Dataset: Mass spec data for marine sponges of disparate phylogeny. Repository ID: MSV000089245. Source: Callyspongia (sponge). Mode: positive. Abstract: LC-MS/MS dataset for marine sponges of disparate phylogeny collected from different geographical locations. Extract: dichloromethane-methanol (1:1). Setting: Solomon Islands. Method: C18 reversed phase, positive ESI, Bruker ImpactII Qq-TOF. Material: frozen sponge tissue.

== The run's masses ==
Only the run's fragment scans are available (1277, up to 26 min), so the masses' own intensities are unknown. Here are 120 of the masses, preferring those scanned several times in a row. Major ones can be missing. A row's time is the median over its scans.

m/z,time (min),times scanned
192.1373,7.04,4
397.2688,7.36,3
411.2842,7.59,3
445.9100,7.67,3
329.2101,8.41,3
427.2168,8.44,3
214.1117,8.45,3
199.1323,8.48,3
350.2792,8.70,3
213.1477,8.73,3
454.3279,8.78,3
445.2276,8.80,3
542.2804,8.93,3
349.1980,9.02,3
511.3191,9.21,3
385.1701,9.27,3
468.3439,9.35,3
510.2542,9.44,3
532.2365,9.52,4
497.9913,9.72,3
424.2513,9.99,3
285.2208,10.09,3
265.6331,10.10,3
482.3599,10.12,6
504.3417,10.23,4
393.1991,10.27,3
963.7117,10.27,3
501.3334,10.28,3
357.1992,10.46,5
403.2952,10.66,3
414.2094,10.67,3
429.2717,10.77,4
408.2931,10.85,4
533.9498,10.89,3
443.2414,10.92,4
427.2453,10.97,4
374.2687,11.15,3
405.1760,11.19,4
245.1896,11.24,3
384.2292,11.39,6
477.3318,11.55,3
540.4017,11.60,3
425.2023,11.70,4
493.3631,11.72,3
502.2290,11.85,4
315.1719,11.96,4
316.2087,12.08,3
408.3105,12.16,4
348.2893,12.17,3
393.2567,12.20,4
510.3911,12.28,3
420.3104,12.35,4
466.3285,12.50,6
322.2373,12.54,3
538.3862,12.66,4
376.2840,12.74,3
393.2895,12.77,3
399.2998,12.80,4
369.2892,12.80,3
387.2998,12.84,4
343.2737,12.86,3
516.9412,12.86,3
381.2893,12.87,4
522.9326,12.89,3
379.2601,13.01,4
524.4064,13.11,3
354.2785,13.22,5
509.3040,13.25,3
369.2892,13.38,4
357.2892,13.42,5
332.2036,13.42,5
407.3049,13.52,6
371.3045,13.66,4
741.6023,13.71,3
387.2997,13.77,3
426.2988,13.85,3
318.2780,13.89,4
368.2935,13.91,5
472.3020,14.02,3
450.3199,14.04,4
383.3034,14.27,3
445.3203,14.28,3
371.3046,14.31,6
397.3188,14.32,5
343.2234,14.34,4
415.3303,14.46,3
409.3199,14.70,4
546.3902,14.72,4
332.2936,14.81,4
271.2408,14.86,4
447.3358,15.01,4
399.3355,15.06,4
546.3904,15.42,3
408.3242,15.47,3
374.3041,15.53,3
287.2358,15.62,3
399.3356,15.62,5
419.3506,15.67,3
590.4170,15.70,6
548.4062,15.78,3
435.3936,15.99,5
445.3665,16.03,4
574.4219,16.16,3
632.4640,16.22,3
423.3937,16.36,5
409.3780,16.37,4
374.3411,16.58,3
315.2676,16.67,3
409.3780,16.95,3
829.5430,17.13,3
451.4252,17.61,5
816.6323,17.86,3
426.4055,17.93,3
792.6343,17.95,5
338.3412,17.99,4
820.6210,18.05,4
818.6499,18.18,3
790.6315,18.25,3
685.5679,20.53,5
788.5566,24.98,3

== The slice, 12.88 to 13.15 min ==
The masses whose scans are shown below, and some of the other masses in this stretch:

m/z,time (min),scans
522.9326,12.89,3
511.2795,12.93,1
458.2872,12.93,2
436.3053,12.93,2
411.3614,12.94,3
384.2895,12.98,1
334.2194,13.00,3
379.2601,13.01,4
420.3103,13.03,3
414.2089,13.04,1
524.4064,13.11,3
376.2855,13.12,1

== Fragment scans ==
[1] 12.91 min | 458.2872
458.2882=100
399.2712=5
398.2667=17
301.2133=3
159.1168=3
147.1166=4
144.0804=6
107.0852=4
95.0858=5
Likely formula C25H41NO5 ([M+Na]+, ion C25H41NNaO5+).
Peaks: 458.2882 C25H41NNaO5+ (precursor) | 301.2133 C18H30NaO2+ | 159.1168 C12H15+ | 147.1166 C11H15+ | 144.0804 C10H10N+ | 107.0852 C8H11+ | 95.0858 C7H11+

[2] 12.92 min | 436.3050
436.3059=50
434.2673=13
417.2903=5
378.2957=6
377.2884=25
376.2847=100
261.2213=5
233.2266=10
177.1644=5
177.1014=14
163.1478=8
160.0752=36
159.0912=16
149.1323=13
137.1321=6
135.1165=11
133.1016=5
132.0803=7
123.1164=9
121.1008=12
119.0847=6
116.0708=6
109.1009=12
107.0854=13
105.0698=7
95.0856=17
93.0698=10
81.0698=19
Appears at about the same time as scan 1, and together they fit one molecule, C25H41NO5, as [M+Na]+ there and [M+H]+ here. So this ion is probably C25H42NO5+.
Peaks: 436.3059 C25H42NO5+ (precursor) | 376.2847 C23H38NO3+ | 261.2213 C18H29O+ | 233.2266 C17H29+ | 163.1478 C12H19+ | 160.0752 C10H10NO+ | 149.1323 C11H17+ | 137.1321 C10H17+ | 135.1165 C10H15+ | 133.1016 C10H13+ | 132.0803 C9H10N+ | 123.1164 C9H15+ | 121.1008 C9H13+ | 119.0847 C9H11+ | 116.0708 C5H10NO2+ | 109.1009 C8H13+ | 107.0854 C8H11+ | 105.0698 C8H9+ | 95.0856 C7H11+ | 93.0698 C7H9+ | 81.0698 C6H9+

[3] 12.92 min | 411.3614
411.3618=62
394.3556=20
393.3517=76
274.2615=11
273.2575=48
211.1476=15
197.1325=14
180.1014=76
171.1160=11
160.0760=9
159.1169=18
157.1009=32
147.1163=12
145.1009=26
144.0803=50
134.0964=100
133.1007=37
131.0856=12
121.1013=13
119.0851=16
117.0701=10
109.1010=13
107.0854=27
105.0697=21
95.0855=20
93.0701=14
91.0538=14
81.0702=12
Losses from the precursor: H2O to 393.3517. Fragments with one fitting formula: 171.1160 C13H15+, 159.1169 C12H15+, 157.1009 C12H13+, 147.1163 C11H15+, 145.1009 C11H13+, 144.0803 C10H10N+, 134.0964 C9H12N+, 133.1007 C10H13+, 131.0856 C10H11+, 121.1013 C9H13+, 119.0851 C9H11+, 117.0701 C9H9+, 109.1010 C8H13+, 107.0854 C8H11+, 105.0697 C8H9+, 95.0855 C7H11+, 93.0701 C7H9+, 91.0538 C7H7+, 81.0702 C6H9+. No confident formula. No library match.

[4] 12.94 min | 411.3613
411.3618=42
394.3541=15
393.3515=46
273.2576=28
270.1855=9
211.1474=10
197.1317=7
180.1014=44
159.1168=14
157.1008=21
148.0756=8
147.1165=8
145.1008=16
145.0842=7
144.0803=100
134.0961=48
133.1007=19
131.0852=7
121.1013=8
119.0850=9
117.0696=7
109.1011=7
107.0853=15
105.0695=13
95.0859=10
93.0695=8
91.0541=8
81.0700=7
Best ion formula, uncertain: C29H47O+. This spectrum alone may not be enough to confirm it.

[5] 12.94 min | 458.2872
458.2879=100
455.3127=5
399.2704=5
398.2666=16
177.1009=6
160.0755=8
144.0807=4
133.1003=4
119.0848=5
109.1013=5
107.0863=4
Best ion formula, uncertain: C25H41NNaO5+.
Candidates for C25H41NO5 [M+Na]+, with the chance of each: CC(=O)OC1CCC2C3CC(O)C4CC5(CCC4(C)C3CCC12C)OCC(C)(C)N5O: 0.11 | something else: 0.89
Peaks: 458.2879 C25H41NNaO5+ (precursor) | 160.0755 C10H10NO+ | 144.0807 C10H10N+ | 133.1003 C10H13+ | 119.0848 C9H11+ | 109.1013 C8H13+

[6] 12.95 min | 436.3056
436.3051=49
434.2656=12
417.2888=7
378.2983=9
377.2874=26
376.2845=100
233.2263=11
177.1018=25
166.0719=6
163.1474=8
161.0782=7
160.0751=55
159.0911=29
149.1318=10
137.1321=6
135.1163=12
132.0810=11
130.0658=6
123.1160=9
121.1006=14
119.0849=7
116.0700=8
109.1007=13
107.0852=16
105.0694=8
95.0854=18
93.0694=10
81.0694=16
Elutes with scan 1, and together they fit one molecule, C25H41NO5, as [M+Na]+ there and [M+H]+ here. That would make the ion C25H42NO5+.
Peaks: 436.3051 C25H42NO5+ (precursor) | 378.2983 C23H40NO3+ | 376.2845 C23H38NO3+ | 233.2263 C17H29+ | 163.1474 C12H19+ | 160.0751 C10H10NO+ | 149.1318 C11H17+ | 137.1321 C10H17+ | 135.1163 C10H15+ | 132.0810 C9H10N+ | 123.1160 C9H15+ | 121.1006 C9H13+ | 119.0849 C9H11+ | 116.0700 C5H10NO2+ | 109.1007 C8H13+ | 107.0852 C8H11+ | 105.0694 C8H9+ | 95.0854 C7H11+ | 93.0694 C7H9+ | 81.0694 C6H9+

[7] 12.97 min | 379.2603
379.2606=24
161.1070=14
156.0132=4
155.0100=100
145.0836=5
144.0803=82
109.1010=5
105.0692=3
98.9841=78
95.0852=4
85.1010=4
Best ion formula, uncertain: C19H40O5P+.
Peaks: 379.2606 C19H40O5P+ (precursor) | 155.0100 C3H8O5P+ | 109.1010 C8H13+ | 98.9841 H4O4P+ | 95.0852 C7H11+

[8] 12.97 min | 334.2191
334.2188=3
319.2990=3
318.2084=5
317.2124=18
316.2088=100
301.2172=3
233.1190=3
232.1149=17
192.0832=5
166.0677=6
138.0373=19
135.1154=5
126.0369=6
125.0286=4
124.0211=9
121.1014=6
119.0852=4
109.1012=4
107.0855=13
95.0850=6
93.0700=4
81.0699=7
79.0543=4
Best ion formula, uncertain: C20H32NOS+.
Peaks: 334.2188 C20H32NOS+ (precursor) | 316.2088 C20H30NS+ | 232.1149 C14H18NS+ | 192.0832 C11H14NS+ | 166.0677 C9H12NS+ | 138.0373 C7H8NS+ | 135.1154 C10H15+ | 126.0369 C6H8NS+ | 124.0211 C6H6NS+ | 121.1014 C9H13+ | 119.0852 C9H11+ | 109.1012 C8H13+ | 107.0855 C8H11+ | 95.0850 C7H11+ | 81.0699 C6H9+ | 79.0543 C6H7+

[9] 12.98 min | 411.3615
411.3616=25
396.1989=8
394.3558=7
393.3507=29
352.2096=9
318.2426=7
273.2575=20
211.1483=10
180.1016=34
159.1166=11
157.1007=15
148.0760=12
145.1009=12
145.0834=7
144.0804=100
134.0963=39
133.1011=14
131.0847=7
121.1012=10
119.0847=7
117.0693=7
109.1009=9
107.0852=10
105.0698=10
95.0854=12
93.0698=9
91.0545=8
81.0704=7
Losses from the precursor: H2O to 393.3507. Fragments with one fitting formula: 159.1166 C12H15+, 157.1007 C12H13+, 145.1009 C11H13+, 144.0804 C10H10N+, 134.0963 C9H12N+, 133.1011 C10H13+, 131.0847 C10H11+, 121.1012 C9H13+, 119.0847 C9H11+, 117.0693 C9H9+, 109.1009 C8H13+, 107.0852 C8H11+, 105.0698 C8H9+, 95.0854 C7H11+, 93.0698 C7H9+, 91.0545 C7H7+, 81.0704 C6H9+. No confident formula. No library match.

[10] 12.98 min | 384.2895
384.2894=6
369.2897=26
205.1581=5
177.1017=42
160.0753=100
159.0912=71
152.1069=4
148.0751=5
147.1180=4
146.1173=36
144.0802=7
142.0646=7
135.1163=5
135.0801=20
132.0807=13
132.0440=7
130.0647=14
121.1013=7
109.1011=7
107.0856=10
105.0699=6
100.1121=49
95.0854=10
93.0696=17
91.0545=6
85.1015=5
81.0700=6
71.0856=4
Fragments with one fitting formula: 159.0912 C10H11N2+, 146.1173 C7H16NO2+, 144.0802 C10H10N+, 142.0646 C10H8N+, 135.0801 C9H11O+, 132.0807 C9H10N+, 130.0647 C9H8N+, 121.1013 C9H13+, 109.1011 C8H13+, 107.0856 C8H11+, 105.0699 C8H9+, 100.1121 C6H14N+, 95.0854 C7H11+, 93.0696 C7H9+, 91.0545 C7H7+, 81.0700 C6H9+. Commonly read as 159.0912 (tryptophan immonium), though other structures fit. No confident formula. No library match.

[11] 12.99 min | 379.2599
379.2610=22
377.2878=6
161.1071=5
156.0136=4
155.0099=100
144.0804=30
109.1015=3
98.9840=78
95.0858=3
Best ion formula, uncertain: C19H40O5P+.
Peaks: 379.2610 C19H40O5P+ (precursor) | 155.0099 C3H8O5P+ | 98.9840 H4O4P+

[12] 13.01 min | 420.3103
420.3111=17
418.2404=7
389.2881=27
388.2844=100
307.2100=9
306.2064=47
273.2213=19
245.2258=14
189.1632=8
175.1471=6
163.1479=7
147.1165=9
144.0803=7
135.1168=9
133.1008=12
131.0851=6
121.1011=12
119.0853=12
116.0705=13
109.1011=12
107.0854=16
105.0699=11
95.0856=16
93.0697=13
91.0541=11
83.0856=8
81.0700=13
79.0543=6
Likely formula C25H41NO4 ([M+H]+, ion C25H42NO4+).
Peaks: 420.3111 C25H42NO4+ (precursor) | 388.2844 C24H38NO3+ | 306.2064 C18H28NO3+ | 273.2213 C19H29O+ | 245.2258 C18H29+ | 189.1632 C14H21+ | 175.1471 C13H19+ | 163.1479 C12H19+ | 147.1165 C11H15+ | 144.0803 C10H10N+ | 135.1168 C10H15+ | 133.1008 C10H13+ | 131.0851 C10H11+ | 121.1011 C9H13+ | 119.0853 C9H11+ | 116.0705 C5H10NO2+ | 109.1011 C8H13+ | 107.0854 C8H11+ | 105.0699 C8H9+ | 95.0856 C7H11+ | 93.0697 C7H9+ | 91.0541 C7H7+ | 83.0856 C6H11+ | 81.0700 C6H9+ | 79.0543 C6H7+

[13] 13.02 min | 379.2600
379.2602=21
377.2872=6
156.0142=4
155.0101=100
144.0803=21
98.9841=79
Best ion formula, uncertain: C19H40O5P+.
Peaks: 379.2602 C19H40O5P+ (precursor) | 155.0101 C3H8O5P+ | 98.9841 H4O4P+

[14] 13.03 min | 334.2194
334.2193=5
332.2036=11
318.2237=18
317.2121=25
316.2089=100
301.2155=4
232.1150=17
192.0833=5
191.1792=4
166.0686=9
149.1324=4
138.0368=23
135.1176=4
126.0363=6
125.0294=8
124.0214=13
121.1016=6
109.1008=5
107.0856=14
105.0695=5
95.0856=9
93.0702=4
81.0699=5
Best ion formula, uncertain: C20H32NOS+.
Peaks: 334.2193 C20H32NOS+ (precursor) | 316.2089 C20H30NS+ | 232.1150 C14H18NS+ | 192.0833 C11H14NS+ | 191.1792 C14H23+ | 166.0686 C9H12NS+ | 138.0368 C7H8NS+ | 126.0363 C6H8NS+ | 124.0214 C6H6NS+ | 121.1016 C9H13+ | 109.1008 C8H13+ | 107.0856 C8H11+ | 105.0695 C8H9+ | 95.0856 C7H11+ | 81.0699 C6H9+

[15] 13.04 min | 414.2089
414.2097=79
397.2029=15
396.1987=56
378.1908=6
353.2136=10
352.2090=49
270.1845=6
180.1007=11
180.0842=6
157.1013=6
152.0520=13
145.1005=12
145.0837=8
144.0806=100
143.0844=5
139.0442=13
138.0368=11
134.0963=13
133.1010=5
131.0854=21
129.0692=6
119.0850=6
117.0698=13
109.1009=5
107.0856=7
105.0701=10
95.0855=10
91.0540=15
Best ion formula, uncertain: C24H32NO3S+.
Peaks: 414.2097 C24H32NO3S+ (precursor) | 396.1987 C24H30NO2S+ | 352.2090 C23H30NS+ | 270.1845 C18H24NO+ | 180.1007 C10H14NO2+ | 180.0842 C10H14NS+ | 157.1013 C12H13+ | 152.0520 C8H10NS+ | 145.1005 C11H13+ | 144.0806 C10H10N+ | 143.0844 C11H11+ | 139.0442 C7H9NS+• | 138.0368 C7H8NS+ | 134.0963 C9H12N+ | 133.1010 C10H13+ | 131.0854 C10H11+ | 129.0692 C10H9+ | 119.0850 C9H11+ | 117.0698 C9H9+ | 109.1009 C8H13+ | 107.0856 C8H11+ | 105.0701 C8H9+ | 95.0855 C7H11+ | 91.0540 C7H7+

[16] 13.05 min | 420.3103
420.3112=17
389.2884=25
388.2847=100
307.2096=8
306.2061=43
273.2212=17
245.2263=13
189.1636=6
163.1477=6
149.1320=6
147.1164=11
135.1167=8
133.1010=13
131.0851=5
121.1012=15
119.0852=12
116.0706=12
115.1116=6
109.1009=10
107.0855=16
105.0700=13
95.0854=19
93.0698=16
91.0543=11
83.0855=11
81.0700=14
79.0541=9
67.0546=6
Likely formula C25H41NO4 ([M+H]+, ion C25H42NO4+).
Peaks: 420.3112 C25H42NO4+ (precursor) | 388.2847 C24H38NO3+ | 306.2061 C18H28NO3+ | 273.2212 C19H29O+ | 245.2263 C18H29+ | 189.1636 C14H21+ | 163.1477 C12H19+ | 149.1320 C11H17+ | 147.1164 C11H15+ | 135.1167 C10H15+ | 133.1010 C10H13+ | 131.0851 C10H11+ | 121.1012 C9H13+ | 119.0852 C9H11+ | 116.0706 C5H10NO2+ | 115.1116 C7H15O+ | 109.1009 C8H13+ | 107.0855 C8H11+ | 105.0700 C8H9+ | 95.0854 C7H11+ | 93.0698 C7H9+ | 91.0543 C7H7+ | 83.0855 C6H11+ | 81.0700 C6H9+ | 79.0541 C6H7+ | 67.0546 C5H7+

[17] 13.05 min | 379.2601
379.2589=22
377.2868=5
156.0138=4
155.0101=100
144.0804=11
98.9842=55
Best ion formula, uncertain: C19H40O5P+.
Peaks: 379.2589 C19H40O5P+ (precursor) | 155.0101 C3H8O5P+ | 98.9842 H4O4P+

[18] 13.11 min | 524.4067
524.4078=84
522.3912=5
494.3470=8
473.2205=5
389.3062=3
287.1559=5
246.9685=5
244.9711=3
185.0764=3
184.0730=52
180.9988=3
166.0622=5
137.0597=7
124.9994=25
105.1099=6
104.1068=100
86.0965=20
Likely formula C27H58NO6P ([M+H]+, ion C27H59NO6P+). Class: Glycerophospholipids.
Peaks: 524.4078 C27H59NO6P+ (precursor) | 184.0730 C5H15NO4P+ | 166.0622 C5H13NO3P+ | 137.0597 C8H9O2+ | 124.9994 C2H6O4P+ | 104.1068 C5H14NO+ | 86.0965 C5H12N+

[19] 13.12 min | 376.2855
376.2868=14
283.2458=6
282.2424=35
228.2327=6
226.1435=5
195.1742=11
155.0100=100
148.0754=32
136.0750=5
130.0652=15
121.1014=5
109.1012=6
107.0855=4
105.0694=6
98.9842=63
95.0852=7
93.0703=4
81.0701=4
Best ion formula, uncertain: C23H38NO3+. This scan alone may not settle the call. Some main peaks are unassigned, so the spectrum may be mixed.

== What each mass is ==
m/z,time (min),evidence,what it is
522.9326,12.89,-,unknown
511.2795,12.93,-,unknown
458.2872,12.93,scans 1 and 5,probably C25H41NO5 [M+Na]+
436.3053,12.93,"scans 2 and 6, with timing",probably [M+H]+ of the molecule that gives 458.2872 (C25H41NO5)
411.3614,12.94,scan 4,tentatively C29H47O+
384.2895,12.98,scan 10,unknown
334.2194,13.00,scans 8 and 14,tentatively C20H32NOS+
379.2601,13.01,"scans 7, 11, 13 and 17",tentatively C19H40O5P+
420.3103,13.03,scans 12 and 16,probably C25H41NO4 [M+H]+
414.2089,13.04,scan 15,tentatively C24H32NO3S+
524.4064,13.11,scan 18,probably C27H58NO6P [M+H]+
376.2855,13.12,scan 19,tentatively C23H38NO3+ (the spectrum may be mixed)

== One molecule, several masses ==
- At 12.93 min, 2 masses probably come from one molecule, C25H41NO5: 458.2872 [M+Na]+ and 436.3053 [M+H]+.